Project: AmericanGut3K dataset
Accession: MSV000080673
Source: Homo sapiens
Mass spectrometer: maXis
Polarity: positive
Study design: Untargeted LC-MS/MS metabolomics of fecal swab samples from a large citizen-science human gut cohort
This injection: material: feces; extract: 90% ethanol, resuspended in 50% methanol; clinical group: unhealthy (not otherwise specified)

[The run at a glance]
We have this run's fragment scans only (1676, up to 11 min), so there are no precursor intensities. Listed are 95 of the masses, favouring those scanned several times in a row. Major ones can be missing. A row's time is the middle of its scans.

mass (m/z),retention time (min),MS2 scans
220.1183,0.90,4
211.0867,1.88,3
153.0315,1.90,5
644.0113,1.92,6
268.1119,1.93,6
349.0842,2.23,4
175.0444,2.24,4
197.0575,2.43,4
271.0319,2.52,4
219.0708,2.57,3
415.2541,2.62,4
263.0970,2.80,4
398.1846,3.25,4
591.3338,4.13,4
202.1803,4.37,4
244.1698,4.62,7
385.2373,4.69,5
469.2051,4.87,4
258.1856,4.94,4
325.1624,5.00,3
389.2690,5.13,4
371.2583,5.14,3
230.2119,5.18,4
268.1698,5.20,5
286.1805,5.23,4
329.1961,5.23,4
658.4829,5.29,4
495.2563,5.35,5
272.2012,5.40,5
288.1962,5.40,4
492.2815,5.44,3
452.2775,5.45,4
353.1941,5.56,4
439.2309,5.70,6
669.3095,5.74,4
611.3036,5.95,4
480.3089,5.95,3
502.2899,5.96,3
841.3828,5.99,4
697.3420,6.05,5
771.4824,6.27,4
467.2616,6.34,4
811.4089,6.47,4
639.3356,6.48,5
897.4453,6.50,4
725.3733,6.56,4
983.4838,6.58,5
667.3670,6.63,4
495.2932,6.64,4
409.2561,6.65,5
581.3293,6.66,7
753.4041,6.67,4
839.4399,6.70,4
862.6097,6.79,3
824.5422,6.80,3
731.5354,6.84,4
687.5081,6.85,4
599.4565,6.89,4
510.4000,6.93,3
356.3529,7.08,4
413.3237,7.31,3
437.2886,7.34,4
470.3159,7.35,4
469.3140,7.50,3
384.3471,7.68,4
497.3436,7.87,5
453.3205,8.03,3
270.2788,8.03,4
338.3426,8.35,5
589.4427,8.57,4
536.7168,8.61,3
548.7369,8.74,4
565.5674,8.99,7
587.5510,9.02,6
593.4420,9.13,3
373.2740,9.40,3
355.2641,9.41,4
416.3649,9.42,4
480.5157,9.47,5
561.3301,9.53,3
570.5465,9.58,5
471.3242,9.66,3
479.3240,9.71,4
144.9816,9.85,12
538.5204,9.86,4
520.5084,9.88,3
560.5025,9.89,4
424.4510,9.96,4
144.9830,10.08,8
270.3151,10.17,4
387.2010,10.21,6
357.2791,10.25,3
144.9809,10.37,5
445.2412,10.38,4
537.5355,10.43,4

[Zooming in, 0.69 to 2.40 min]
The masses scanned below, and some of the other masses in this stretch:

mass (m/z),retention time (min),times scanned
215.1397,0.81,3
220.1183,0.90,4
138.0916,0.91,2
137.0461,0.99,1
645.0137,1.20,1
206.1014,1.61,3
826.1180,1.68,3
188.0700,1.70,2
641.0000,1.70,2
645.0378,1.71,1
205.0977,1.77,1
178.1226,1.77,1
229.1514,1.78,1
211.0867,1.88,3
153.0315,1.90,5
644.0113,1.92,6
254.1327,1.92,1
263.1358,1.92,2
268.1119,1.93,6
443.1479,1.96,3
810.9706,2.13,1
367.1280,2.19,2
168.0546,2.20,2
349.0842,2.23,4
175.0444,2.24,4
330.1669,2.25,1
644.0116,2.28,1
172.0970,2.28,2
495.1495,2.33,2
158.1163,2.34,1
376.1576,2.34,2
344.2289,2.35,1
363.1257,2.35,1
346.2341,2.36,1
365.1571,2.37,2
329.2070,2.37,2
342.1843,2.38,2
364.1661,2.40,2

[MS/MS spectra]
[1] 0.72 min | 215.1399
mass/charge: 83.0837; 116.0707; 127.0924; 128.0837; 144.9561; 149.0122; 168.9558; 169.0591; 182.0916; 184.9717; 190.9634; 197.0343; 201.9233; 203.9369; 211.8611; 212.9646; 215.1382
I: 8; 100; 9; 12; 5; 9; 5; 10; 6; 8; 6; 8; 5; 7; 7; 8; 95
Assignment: C10H19N2O3+; most likely C10H18N2O3 as [M+H]+. No structure assigned. Likely class: Carboxylic acids and derivatives. A better scan would help confirm this.
Peak assignments:
116.0707 C5H10NO2+
215.1382 precursor

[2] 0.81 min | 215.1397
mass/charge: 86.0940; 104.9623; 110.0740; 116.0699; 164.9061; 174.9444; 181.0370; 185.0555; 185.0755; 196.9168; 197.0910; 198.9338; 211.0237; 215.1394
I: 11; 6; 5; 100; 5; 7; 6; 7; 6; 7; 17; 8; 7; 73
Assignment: C10H19N2O3+; most likely C10H18N2O3 as [M+H]+. No structure assigned. Likely class: Carboxylic acids and derivatives. A better scan would help confirm this.
Peak assignments:
116.0699 C5H10NO2+
215.1394 precursor

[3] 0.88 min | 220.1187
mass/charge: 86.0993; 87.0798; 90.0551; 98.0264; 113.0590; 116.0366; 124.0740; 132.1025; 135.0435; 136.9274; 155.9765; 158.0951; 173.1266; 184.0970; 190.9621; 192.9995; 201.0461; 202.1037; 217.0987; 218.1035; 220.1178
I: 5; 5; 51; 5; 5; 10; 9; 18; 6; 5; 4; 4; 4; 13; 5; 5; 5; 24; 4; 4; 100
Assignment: Likely pantothenic acid, CC(C)(CO)C(O)C(=O)NCCC(=O)O (C9H17NO5, [M+H]+). Likely class: Organooxygen compounds. A better scan would help confirm this.
Peak assignments:
87.0798 C5H11O+
90.0551 C3H8NO2+
113.0590 C6H9O2+
132.1025 C6H14NO2+
135.0435 C8H7O2+
184.0970 C9H14NO3+
220.1178 precursor
Chance of each structure for C9H17NO5 [M+H]+:
pantothenic acid, CC(C)(CO)C(O)C(=O)NCCC(=O)O (0.86)
other (0.14)

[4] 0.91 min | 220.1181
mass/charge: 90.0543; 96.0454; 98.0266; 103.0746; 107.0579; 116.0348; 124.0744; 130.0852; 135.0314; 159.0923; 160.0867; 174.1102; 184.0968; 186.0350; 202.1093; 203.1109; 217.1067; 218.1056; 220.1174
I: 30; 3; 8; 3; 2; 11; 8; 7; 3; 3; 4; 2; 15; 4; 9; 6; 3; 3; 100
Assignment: Tentatively pantothenic acid, CC(C)(CO)C(O)C(=O)NCCC(=O)O (C9H17NO5, [M+H]+). A better scan would help confirm this.
Peak assignments:
90.0543 C3H8NO2+
103.0746 C5H11O2+
116.0348 C4H6NO3+
130.0852 C6H12NO2+
184.0968 C9H14NO3+
220.1174 precursor
Chance of each structure for C9H17NO5 [M+H]+:
pantothenic acid, CC(C)(CO)C(O)C(=O)NCCC(=O)O (0.53)
other (0.47)

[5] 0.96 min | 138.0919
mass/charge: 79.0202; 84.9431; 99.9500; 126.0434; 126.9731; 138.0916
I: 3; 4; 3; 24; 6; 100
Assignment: Ion formula probably C8H12NO+. A better scan would help confirm this.

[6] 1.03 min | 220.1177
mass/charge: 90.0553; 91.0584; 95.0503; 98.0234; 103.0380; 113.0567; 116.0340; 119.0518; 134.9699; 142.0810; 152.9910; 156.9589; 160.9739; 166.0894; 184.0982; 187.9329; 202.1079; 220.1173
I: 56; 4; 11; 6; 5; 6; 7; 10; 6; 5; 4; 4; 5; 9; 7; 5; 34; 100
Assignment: Tentatively pantothenic acid, CC(C)(CO)C(O)C(=O)NCCC(=O)O or a related isomer (C9H17NO5, [M+H]+).
Peak assignments:
90.0553 C3H8NO2+
98.0234 C4H4NO2+
103.0380 C4H7O3+
116.0340 C4H6NO3+
202.1079 C9H16NO4+
220.1173 precursor
Chance of each structure for C9H17NO5 [M+H]+:
pantothenic acid, CC(C)(CO)C(O)C(=O)NCCC(=O)O (0.39)
other (0.61)

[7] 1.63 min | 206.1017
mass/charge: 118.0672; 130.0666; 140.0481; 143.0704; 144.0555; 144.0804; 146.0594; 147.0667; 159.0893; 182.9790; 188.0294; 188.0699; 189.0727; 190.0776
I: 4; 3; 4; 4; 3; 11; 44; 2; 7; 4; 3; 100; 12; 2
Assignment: Ion formula probably C11H13N2O2+. What was isolated is the M+1 isotope of that ion.

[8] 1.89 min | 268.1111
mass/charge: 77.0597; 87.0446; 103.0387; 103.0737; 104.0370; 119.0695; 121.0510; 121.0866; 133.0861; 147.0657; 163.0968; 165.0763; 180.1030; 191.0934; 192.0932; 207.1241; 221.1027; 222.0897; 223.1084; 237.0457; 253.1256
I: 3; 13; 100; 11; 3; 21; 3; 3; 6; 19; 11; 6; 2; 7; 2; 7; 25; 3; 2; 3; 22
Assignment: By mass alone: 87.0446 C4H7O2+.

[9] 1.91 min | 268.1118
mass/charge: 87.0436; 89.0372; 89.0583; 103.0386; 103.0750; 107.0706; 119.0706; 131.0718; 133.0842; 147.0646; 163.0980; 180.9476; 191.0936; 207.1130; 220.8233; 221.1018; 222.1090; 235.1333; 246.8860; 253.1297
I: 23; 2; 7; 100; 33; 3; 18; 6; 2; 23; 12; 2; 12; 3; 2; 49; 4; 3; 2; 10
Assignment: By mass alone: 103.0386 C4H7O3+, 87.0436 C4H7O2+.

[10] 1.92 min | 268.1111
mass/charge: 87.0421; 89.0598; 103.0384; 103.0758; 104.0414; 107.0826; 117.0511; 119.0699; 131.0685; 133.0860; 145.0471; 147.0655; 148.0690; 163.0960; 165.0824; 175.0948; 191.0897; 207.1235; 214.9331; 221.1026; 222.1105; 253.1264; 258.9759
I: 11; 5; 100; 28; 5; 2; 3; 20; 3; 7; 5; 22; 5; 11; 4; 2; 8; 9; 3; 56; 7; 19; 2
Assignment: By mass alone: 103.0758 C5H11O2+, 89.0598 C4H9O2+.

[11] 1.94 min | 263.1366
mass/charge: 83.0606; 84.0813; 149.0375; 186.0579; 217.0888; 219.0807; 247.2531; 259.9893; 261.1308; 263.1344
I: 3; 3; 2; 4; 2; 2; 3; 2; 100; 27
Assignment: Ion formula probably C12H20N2NaO3+. This ion alone may not settle the call.

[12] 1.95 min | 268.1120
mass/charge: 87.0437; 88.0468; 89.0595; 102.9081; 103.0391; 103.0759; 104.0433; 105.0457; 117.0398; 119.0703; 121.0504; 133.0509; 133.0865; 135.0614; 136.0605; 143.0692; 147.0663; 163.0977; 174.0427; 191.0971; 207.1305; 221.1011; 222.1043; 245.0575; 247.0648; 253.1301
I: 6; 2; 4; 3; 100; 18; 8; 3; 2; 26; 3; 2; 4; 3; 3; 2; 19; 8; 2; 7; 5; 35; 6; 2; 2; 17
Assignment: By mass alone: 103.0759 C5H11O2+, 87.0437 C4H7O2+.

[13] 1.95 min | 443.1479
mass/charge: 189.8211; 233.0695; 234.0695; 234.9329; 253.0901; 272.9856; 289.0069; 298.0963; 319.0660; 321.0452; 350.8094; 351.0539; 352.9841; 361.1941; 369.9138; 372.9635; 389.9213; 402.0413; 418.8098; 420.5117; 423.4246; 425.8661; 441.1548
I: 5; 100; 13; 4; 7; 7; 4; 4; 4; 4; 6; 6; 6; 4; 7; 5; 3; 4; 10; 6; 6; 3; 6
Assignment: Likely Pyocyanin, C[n+]1c2ccccc2nc2c([O-])cccc21 (C13H10N2O, [2M+Na]+). Likely class: Diazanaphthalenes. This ion alone may not settle the call.

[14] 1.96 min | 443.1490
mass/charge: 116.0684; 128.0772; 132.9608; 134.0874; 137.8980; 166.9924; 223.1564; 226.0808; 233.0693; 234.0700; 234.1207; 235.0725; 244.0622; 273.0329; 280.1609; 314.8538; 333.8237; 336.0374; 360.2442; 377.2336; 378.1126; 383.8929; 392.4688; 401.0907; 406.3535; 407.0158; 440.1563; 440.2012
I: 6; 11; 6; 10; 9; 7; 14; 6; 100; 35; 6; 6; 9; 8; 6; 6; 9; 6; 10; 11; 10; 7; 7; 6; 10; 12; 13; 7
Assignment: The ion is C26H20N4NaO2+. This ion alone may not settle the call.

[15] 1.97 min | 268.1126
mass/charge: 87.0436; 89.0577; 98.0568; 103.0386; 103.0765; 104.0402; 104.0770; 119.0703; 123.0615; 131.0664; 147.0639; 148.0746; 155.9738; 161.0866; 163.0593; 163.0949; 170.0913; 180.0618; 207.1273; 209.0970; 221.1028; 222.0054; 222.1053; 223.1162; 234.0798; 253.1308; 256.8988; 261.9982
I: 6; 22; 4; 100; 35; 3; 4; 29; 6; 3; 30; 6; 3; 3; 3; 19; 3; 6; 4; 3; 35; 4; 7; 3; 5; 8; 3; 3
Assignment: By mass alone: 103.0386 C4H7O3+, 87.0436 C4H7O2+.

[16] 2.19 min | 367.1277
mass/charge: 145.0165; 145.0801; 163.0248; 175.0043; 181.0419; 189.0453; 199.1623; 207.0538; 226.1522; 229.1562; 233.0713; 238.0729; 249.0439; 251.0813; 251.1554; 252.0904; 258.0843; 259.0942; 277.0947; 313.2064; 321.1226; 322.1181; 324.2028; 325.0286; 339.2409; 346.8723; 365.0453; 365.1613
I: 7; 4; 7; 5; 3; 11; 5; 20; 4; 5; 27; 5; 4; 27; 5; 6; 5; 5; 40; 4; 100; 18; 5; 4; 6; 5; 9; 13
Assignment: C20H19N2O5+; most likely C20H18N2O5 as [M+H]+. No structure assigned. A better scan would help confirm this.
Peak assignments:
207.0538 C13H7N2O+
233.0713 C15H9N2O+
251.0813 C15H11N2O2+
251.1554 C17H19N2+
277.0947 C14H15NO5+•
321.1226 C19H17N2O3+

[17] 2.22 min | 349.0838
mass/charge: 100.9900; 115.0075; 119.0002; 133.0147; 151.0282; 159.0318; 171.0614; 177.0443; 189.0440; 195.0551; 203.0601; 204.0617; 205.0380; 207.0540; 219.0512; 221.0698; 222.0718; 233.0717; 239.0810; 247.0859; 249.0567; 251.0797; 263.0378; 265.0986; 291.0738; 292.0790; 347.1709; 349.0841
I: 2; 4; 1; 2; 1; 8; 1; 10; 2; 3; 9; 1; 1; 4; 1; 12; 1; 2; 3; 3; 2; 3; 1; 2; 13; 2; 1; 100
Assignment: Likely metal adduct ion.

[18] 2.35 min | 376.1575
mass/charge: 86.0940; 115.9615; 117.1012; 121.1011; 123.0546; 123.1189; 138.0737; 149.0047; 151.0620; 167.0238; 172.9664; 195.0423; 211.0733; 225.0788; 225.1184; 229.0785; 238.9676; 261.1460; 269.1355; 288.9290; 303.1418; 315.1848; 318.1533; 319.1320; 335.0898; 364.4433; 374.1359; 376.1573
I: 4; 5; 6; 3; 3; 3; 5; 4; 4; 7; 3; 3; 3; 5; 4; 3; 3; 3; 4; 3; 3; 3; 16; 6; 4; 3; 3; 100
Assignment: By mass alone: 121.1011 C9H13+, 117.1012 C5H13N2O+.

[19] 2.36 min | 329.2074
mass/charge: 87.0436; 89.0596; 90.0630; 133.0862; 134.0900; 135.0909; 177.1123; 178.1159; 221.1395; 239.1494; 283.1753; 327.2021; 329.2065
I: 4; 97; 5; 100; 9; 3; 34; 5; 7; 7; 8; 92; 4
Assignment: By mass alone: 133.0862 C6H13O3+, 89.0596 C4H9O2+.

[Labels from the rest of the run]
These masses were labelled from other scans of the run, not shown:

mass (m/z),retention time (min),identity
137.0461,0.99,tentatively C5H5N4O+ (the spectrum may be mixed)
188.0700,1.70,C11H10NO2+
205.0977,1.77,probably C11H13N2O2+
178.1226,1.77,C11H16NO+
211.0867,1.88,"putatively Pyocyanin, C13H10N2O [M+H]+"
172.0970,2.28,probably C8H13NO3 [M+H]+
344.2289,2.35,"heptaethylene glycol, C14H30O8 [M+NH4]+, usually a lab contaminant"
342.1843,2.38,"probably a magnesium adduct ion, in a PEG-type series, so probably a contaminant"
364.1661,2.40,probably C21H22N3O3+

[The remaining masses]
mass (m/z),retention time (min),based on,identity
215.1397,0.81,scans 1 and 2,probably C10H18N2O3 [M+H]+
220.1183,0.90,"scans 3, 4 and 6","likely pantothenic acid, C9H17NO5 [M+H]+"
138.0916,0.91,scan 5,tentatively C8H12NO+
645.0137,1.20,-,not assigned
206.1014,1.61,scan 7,perhaps an isotope peak of C11H13N2O2+
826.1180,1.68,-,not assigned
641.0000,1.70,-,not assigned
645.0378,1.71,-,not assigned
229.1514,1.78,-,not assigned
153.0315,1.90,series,"probably an ethoxylated polymer, in a series with steps of C2H4O"
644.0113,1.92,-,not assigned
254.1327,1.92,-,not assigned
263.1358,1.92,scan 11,tentatively C12H20N2NaO3+
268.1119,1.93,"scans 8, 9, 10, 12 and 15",not assigned
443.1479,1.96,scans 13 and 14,"likely Pyocyanin, C13H10N2O [2M+Na]+"
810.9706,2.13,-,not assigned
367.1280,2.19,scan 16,probably C20H18N2O5 [M+H]+
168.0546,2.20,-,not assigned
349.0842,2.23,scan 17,probably a metal adduct ion
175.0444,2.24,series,"probably an ethoxylated polymer, in a series with steps of C2H4O"
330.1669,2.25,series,"probably an ethoxylated polymer, in a series with steps of C2H4O"
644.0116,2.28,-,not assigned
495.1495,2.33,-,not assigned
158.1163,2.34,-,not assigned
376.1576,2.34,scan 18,not assigned
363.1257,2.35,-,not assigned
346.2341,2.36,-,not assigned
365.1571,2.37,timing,"probably [M+K]+ of the molecule that gives 344.2289 (heptaethylene glycol), usually a lab contaminant"
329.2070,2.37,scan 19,not assigned

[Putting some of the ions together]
- At 2.35 min, 2 masses probably come from one molecule, heptaethylene glycol (C14H30O8), usually a lab contaminant: 344.2289 [M+NH4]+ and 365.1571 [M+K]+.